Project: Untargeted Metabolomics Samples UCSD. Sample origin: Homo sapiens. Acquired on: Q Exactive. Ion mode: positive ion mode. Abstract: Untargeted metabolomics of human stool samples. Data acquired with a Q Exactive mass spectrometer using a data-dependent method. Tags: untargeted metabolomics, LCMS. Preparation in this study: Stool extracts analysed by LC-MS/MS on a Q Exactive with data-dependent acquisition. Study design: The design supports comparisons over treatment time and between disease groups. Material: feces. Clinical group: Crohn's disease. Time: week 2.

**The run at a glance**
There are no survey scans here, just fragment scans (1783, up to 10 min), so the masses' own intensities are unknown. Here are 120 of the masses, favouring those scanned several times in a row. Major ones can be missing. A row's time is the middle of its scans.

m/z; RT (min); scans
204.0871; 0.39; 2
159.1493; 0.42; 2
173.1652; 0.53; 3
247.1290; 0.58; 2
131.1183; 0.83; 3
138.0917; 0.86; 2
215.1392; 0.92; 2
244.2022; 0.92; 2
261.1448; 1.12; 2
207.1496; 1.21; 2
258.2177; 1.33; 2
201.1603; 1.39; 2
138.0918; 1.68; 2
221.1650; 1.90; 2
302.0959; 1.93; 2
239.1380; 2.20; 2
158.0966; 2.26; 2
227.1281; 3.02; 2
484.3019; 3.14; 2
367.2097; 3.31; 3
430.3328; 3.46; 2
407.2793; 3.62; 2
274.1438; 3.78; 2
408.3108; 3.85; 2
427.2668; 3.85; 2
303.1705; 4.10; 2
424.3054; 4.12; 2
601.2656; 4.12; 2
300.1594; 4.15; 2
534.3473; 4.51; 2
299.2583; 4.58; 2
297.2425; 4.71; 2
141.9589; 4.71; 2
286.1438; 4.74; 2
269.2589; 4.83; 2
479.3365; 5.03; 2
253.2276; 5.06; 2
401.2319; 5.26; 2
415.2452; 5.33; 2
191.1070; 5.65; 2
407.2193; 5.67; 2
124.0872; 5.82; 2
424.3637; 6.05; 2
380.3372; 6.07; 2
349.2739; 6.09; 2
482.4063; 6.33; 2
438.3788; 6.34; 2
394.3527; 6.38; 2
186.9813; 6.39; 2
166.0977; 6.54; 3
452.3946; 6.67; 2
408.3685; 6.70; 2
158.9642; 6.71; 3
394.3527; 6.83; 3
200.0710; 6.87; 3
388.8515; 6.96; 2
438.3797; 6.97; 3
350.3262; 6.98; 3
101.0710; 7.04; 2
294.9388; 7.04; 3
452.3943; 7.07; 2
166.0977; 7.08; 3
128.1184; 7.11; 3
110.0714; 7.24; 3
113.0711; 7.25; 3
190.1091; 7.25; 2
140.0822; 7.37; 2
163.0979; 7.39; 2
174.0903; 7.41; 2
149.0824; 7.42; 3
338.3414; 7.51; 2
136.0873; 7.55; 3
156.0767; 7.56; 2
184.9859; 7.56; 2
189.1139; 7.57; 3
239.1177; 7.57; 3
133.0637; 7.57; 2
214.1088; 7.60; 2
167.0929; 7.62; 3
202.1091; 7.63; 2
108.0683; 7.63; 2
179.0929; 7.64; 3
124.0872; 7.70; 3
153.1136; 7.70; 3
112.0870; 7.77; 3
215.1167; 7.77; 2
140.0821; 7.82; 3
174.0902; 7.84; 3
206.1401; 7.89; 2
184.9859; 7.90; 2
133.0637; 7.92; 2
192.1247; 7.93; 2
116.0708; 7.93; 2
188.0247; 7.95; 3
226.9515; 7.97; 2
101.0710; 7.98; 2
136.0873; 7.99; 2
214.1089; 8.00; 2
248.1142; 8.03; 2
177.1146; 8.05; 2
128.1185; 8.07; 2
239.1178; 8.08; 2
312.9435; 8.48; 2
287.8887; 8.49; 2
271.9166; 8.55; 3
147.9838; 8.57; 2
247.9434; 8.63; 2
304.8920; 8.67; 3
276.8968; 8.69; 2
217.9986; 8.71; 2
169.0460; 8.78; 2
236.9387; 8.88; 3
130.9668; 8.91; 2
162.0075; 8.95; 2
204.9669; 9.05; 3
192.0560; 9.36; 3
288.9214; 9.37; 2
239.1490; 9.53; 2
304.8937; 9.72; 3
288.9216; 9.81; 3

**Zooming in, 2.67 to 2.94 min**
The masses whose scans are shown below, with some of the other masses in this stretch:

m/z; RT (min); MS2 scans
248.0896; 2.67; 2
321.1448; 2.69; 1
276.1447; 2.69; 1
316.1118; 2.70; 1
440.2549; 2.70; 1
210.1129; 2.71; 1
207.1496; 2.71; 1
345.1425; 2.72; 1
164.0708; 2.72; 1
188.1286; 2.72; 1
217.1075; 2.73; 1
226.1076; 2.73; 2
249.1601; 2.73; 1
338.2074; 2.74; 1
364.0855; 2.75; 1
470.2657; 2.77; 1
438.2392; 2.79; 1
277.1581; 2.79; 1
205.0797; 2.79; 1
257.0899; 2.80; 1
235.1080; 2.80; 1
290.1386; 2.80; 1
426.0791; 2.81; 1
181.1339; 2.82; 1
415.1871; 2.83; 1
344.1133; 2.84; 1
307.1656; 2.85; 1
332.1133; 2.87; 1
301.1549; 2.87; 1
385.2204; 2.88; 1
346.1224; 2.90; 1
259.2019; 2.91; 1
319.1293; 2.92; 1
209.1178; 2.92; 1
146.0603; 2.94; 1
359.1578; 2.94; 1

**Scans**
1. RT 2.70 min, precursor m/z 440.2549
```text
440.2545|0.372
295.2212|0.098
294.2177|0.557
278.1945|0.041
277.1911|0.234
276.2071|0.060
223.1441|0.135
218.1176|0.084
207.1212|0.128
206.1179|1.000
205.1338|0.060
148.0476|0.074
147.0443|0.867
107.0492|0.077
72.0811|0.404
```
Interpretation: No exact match. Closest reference: Dicoumaroyl Spermidine, O=C(C=Cc1ccc(O)cc1)NCCCCNCCCNC(=O)C=Cc1ccc(O)cc1 ([M+H]+ 438.2387), shifted by +2.0157 (+H2). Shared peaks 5, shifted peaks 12. So [M+H]+ of C25H33N3O4. Reads as two more hydrogens (a reduced form). The scaffold is a hypothesis.
Peak formulas, by exact mass: 440.2545 = C25H34N3O4+ (precursor) | 294.2177 = C16H28N3O2+ | 277.1911 = C16H25N2O2+ | 276.2071 = C16H26N3O+ | 223.1441 = C12H19N2O2+ | 206.1179 = C12H16NO2+ | 205.1338 = C12H17N2O+ | 147.0443 = C9H7O2+ | 72.0811 = C4H10N+

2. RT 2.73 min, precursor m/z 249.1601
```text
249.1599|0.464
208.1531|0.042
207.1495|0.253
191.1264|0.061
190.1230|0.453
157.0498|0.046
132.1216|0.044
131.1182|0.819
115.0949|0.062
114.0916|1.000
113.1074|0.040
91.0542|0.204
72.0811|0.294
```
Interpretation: Ion formula C14H21N2O2+; adduct and structure open. Confidence 1.00. Likely class: Benzene and substituted derivatives.
Peak formulas, by exact mass: 249.1599 = C14H21N2O2+ (precursor) | 207.1495 = C12H19N2O+ | 190.1230 = C12H16NO+ | 131.1182 = C6H15N2O+ | 114.0916 = C6H12NO+ | 113.1074 = C6H13N2+ | 91.0542 = C7H7+ | 72.0811 = C4H10N+

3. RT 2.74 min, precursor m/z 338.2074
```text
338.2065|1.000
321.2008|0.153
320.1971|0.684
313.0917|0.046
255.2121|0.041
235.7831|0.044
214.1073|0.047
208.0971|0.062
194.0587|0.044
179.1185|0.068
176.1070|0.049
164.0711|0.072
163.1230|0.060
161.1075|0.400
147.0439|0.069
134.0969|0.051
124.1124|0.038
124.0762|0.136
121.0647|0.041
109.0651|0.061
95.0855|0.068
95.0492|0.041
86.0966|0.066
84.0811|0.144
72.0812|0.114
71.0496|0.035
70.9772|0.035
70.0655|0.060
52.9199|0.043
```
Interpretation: Ion formula probably C17H28N3O4+. Confidence 0.68.
Peak formulas, by exact mass: 338.2065 = C17H28N3O4+ (precursor) | 320.1971 = C17H26N3O3+ | 214.1073 = C10H16NO4+ | 208.0971 = C11H14NO3+ | 179.1185 = C10H15N2O+ | 176.1070 = C11H14NO+ | 164.0711 = C9H10NO2+ | 163.1230 = C10H15N2+ | 161.1075 = C10H13N2+ | 147.0439 = C9H7O2+ | 134.0969 = C9H12N+ | 124.1124 = C8H14N+ | 124.0762 = C7H10NO+ | 121.0647 = C8H9O+ | 109.0651 = C7H9O+ | 95.0855 = C7H11+ | 95.0492 = C6H7O+ | 86.0966 = C5H12N+ | 84.0811 = C5H10N+ | 72.0812 = C4H10N+ | 71.0496 = C4H7O+ | 70.0655 = C4H8N+

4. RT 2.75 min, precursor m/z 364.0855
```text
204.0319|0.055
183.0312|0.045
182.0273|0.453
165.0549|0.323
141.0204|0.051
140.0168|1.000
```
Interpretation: C17H18NO6S+; most likely C17H17NO6S as [M+H]+. No structure assigned. Confidence 0.95.
Peak formulas, by exact mass: 204.0319 = C7H10NO4S+ | 182.0273 = C8H8NO2S+ | 165.0549 = C9H9O3+ | 140.0168 = C6H6NOS+

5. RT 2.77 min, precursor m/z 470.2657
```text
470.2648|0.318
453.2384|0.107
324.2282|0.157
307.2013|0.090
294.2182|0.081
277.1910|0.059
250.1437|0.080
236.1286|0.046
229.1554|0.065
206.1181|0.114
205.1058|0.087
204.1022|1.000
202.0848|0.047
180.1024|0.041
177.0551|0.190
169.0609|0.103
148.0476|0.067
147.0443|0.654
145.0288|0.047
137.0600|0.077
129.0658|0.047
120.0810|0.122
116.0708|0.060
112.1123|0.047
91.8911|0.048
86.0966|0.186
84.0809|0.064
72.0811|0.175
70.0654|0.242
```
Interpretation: C26H36N3O5+; most likely C26H35N3O5 as [M+H]+. No structure assigned. Confidence 0.96.
Peak formulas, by exact mass: 470.2648 = C26H36N3O5+ (precursor) | 453.2384 = C26H33N2O5+ | 324.2282 = C17H30N3O3+ | 307.2013 = C17H27N2O3+ | 294.2182 = C16H28N3O2+ | 277.1910 = C16H25N2O2+ | 250.1437 = C14H20NO3+ | 236.1286 = C13H18NO3+ | 229.1554 = C11H21N2O3+ | 206.1181 = C12H16NO2+ | 204.1022 = C12H14NO2+ | 180.1024 = C10H14NO2+ | 177.0551 = C10H9O3+ | 169.0609 = C7H9N2O3+ | 147.0443 = C9H7O2+ | 145.0288 = C9H5O2+ | 137.0600 = C8H9O2+ | 129.0658 = C5H9N2O2+ | 120.0810 = C8H10N+ | 116.0708 = C5H10NO2+ | 112.1123 = C7H14N+ | 86.0966 = C5H12N+ | 84.0809 = C5H10N+ | 72.0811 = C4H10N+ | 70.0654 = C4H8N+

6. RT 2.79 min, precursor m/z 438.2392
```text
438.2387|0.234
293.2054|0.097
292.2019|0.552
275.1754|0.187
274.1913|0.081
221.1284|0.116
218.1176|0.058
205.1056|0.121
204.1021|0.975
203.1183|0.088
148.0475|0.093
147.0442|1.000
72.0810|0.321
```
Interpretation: Neutral formula C25H31N3O4 ([M+H]+); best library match Dicoumaroyl Spermidine, SMILES O=C(C=Cc1ccc(O)cc1)NCCCCNCCCNC(=O)C=Cc1ccc(O)cc1. Class: Benzene and substituted derivatives.
Peak formulas, by exact mass: 438.2387 = C25H32N3O4+ (precursor) | 292.2019 = C16H26N3O2+ | 275.1754 = C16H23N2O2+ | 274.1913 = C16H24N3O+ | 221.1284 = C12H17N2O2+ (piece *NCCCNC(=O)C=Cc1ccc(O)cc1) | 204.1021 = C12H14NO2+ (piece *CCCNC(=O)C=Cc1ccc(O)cc1) | 203.1183 = C12H15N2O+ | 147.0442 = C9H7O2+ coumaroyl acylium | 72.0810 = C4H10N+

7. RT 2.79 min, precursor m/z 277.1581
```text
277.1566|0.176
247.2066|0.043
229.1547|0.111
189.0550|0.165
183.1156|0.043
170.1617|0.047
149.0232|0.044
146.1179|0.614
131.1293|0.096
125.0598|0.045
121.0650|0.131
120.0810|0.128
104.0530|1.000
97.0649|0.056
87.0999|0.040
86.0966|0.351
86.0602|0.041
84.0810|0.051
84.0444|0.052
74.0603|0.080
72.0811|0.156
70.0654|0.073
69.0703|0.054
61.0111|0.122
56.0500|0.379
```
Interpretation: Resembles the [M+H]+ spectrum of met-val (CSCCC(N)C(=O)NC(C(=O)O)C(C)C, m/z 249.1267); the precursor differs by +C2H4. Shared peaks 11, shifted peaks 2. Formula C12H24N2O3S, [M+H]+. The formula is firmer than the structure.
Peak formulas, by exact mass: 277.1566 = C12H25N2O3S+ (precursor) | 229.1547 = C11H21N2O3+ | 146.1179 = C7H16NO2+ | 120.0810 = C8H10N+ | 104.0530 = C4H10NS+ | 86.0966 = C5H12N+ | 84.0810 = C5H10N+ | 84.0444 = C4H6NO+ | 74.0603 = C3H8NO+ | 72.0811 = C4H10N+ | 70.0654 = C4H8N+ | 69.0703 = C5H9+ | 61.0111 = C2H5S+ | 56.0500 = C3H6N+

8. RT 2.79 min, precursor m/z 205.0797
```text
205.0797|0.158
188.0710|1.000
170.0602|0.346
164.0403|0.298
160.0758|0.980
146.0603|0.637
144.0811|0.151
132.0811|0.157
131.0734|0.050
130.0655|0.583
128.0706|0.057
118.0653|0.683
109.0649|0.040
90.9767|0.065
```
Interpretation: Ion formula probably C11H13N2S+. The call may need more than this one scan. Some main peaks are unassigned, so the spectrum may be mixed.

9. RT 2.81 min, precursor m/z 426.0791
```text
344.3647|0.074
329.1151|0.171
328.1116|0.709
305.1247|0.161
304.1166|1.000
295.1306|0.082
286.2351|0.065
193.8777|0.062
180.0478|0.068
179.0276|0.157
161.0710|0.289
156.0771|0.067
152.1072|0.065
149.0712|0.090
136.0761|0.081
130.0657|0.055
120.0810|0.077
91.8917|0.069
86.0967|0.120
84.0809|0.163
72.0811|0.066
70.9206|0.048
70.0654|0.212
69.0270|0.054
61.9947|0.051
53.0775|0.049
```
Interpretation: C17H20N3O6S2+; most likely C17H19N3O6S2 as [M+H]+. No structure assigned. Confidence 0.88. Likely class: Benzimidazoles. A better scan would help confirm this.
Peak formulas, by exact mass: 328.1116 = C17H18N3O2S+ | 295.1306 = C14H19N2O5+ | 180.0478 = C9H10NOS+ | 179.0276 = C8H7N2OS+ | 161.0710 = C9H9N2O+ | 156.0771 = C6H10N3O2+ | 152.1072 = C9H14NO+ | 149.0712 = C8H9N2O+ | 136.0761 = C8H10NO+ | 130.0657 = C9H8N+ | 120.0810 = C8H10N+ | 86.0967 = C5H12N+ | 84.0809 = C5H10N+ | 72.0811 = C4H10N+ | 70.0654 = C4H8N+

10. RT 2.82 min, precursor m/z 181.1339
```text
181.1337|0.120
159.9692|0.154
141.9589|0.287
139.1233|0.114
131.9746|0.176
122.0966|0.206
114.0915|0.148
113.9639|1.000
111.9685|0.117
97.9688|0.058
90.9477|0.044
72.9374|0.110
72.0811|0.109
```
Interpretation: Ion formula C10H17N2O+; adduct and structure open. A better scan would help confirm this. Some main peaks are unassigned, so the spectrum may be mixed.

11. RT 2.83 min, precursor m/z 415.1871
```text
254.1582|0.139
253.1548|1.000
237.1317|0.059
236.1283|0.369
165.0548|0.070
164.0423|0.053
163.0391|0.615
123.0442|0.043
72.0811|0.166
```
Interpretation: C22H27N2O6+; most likely C22H26N2O6 as [M+H]+. No structure assigned. Confidence 0.97. Likely class: Cinnamic acids and derivatives.
Ranked candidates for C22H26N2O6 [M+H]+: O=C(C=Cc1ccc(O)c(O)c1)NCCCCNC(=O)CCc1ccc(O)c(O)c1 (in silico), p=0.22 | not listed, p=0.78
Peak formulas, by exact mass: 253.1548 = C13H21N2O3+ | 236.1283 = C13H18NO3+ | 165.0548 = C9H9O3+ | 163.0391 = C9H7O3+ | 123.0442 = C7H7O2+ | 72.0811 = C4H10N+

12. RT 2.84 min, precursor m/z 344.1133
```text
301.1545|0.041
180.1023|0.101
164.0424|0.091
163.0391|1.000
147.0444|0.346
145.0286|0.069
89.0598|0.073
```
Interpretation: C18H18NO6+; most likely C18H17NO6 as [M+H]+. No structure assigned. Confidence 0.72.
Ranked candidates for C18H17NO6 [M+H]+: O=C(C=Cc1ccc(O)c(O)c1)NC(Cc1ccc(O)cc1)C(=O)O, p=0.35 | not listed, p=0.65
Peak formulas, by exact mass: 180.1023 = C10H14NO2+ | 163.0391 = C9H7O3+ | 147.0444 = C9H7O2+ | 145.0286 = C9H5O2+ | 89.0598 = C4H9O2+

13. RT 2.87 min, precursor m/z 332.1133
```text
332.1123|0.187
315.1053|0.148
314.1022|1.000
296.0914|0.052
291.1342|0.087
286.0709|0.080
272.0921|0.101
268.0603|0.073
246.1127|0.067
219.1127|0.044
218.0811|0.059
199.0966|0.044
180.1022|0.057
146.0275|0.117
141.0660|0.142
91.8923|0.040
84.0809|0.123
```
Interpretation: C17H18NO6+; most likely C17H17NO6 as [M+H]+. No structure assigned. Confidence 0.89.
Peak formulas, by exact mass: 332.1123 = C17H18NO6+ (precursor) | 314.1022 = C17H16NO5+ | 296.0914 = C17H14NO4+ | 286.0709 = C15H12NO5+ | 272.0921 = C15H14NO4+ | 268.0603 = C15H10NO4+ | 246.1127 = C14H16NO3+ | 218.0811 = C12H12NO3+ | 180.1022 = C10H14NO2+ | 84.0809 = C5H10N+

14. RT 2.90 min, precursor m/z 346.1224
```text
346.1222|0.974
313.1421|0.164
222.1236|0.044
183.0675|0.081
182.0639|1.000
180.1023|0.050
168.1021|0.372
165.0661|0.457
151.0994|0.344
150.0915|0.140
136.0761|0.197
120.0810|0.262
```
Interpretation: C17H20N3O3S+; most likely C17H19N3O3S as [M+H]+. No structure assigned. Confidence 0.97. Likely class: Benzimidazoles.
Ranked candidates for C17H19N3O3S [M+H]+: COc1cc2[nH]c(SCc3ncc(C)c(OC)c3C)nc2cc1O (in silico), p=0.08 | COc1ccc2c(c1)N=C(SCc1ncc(C)c(OC)c1C)[NH+]2[O-], p=0.06 | COc1ccc2nc(SCc3ncc(C)c(OC)c3C)[nH]c2c1O (in silico), p=0.03 | not listed, p=0.83
Peak formulas, by exact mass: 346.1222 = C17H20N3O3S+ (precursor) | 313.1421 = C17H19N3O3+• | 222.1236 = C11H16N3O2+ | 182.0639 = C9H12NOS+ | 180.1023 = C10H14NO2+ | 168.1021 = C9H14NO2+ | 165.0661 = C8H9N2O2+ | 151.0994 = C9H13NO+• | 150.0915 = C9H12NO+ | 136.0761 = C8H10NO+ | 120.0810 = C8H10N+

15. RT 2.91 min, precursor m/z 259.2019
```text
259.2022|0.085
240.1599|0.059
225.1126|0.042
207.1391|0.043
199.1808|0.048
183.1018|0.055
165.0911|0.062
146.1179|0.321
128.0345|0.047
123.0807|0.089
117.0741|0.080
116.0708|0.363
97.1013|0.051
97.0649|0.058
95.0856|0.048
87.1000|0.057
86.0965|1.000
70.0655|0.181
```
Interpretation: C13H27N2O3+; most likely C13H26N2O3 as [M+H]+. No structure assigned. Confidence 0.96. Likely class: Carboxylic acids and derivatives.
Ranked candidates for C13H26N2O3 [M+H]+: Leu-leu-ome, COC(=O)C(CC(C)C)NC(=O)C(N)CC(C)C, p=0.12 | not listed, p=0.88
Peak formulas, by exact mass: 259.2022 = C13H27N2O3+ (precursor) | 199.1808 = C11H23N2O+ | 146.1179 = C7H16NO2+ | 128.0345 = C5H6NO3+ | 123.0807 = C8H11O+ | 116.0708 = C5H10NO2+ | 97.1013 = C7H13+ | 97.0649 = C6H9O+ | 95.0856 = C7H11+ | 86.0965 = C5H12N+ | 70.0655 = C4H8N+

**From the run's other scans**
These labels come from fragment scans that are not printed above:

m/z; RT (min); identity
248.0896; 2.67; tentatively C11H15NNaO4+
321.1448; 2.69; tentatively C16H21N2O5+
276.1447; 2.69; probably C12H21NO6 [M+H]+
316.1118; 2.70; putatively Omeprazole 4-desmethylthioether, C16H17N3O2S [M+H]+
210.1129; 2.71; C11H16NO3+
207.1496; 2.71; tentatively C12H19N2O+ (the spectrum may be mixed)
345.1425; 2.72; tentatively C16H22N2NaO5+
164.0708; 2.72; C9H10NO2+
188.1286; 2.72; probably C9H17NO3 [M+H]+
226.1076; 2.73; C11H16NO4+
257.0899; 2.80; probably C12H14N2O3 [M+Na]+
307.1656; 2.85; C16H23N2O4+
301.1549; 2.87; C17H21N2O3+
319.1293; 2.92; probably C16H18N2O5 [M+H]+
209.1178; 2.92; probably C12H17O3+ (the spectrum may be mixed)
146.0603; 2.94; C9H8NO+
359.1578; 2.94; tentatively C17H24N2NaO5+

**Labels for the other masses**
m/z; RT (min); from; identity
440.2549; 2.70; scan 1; probably C25H33N3O4 [M+H]+
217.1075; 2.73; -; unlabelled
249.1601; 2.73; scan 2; C14H21N2O2+
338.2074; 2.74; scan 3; tentatively C17H28N3O4+
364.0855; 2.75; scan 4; probably C17H17NO6S [M+H]+
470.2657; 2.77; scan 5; probably C26H35N3O5 [M+H]+
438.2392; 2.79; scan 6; putatively Dicoumaroyl Spermidine, C25H31N3O4 [M+H]+
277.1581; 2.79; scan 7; probably C12H24N2O3S [M+H]+
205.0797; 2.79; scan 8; tentatively C11H13N2S+ (the spectrum may be mixed)
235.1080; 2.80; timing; probably [M+H]+ of the molecule that gives 257.0899 (C12H14N2O3)
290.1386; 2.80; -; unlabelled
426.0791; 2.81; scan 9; probably C17H19N3O6S2 [M+H]+
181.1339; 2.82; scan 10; probably C10H17N2O+ (the spectrum may be mixed)
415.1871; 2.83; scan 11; probably C22H26N2O6 [M+H]+
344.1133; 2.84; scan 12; probably C18H17NO6 [M+H]+
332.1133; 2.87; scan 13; probably C17H17NO6 [M+H]+
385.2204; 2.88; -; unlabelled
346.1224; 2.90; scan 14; probably C17H19N3O3S [M+H]+
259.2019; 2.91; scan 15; probably C13H26N2O3 [M+H]+

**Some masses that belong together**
- At 2.80 min, 2 masses probably come from one molecule, C12H14N2O3: 257.0899 [M+Na]+ and 235.1080 [M+H]+.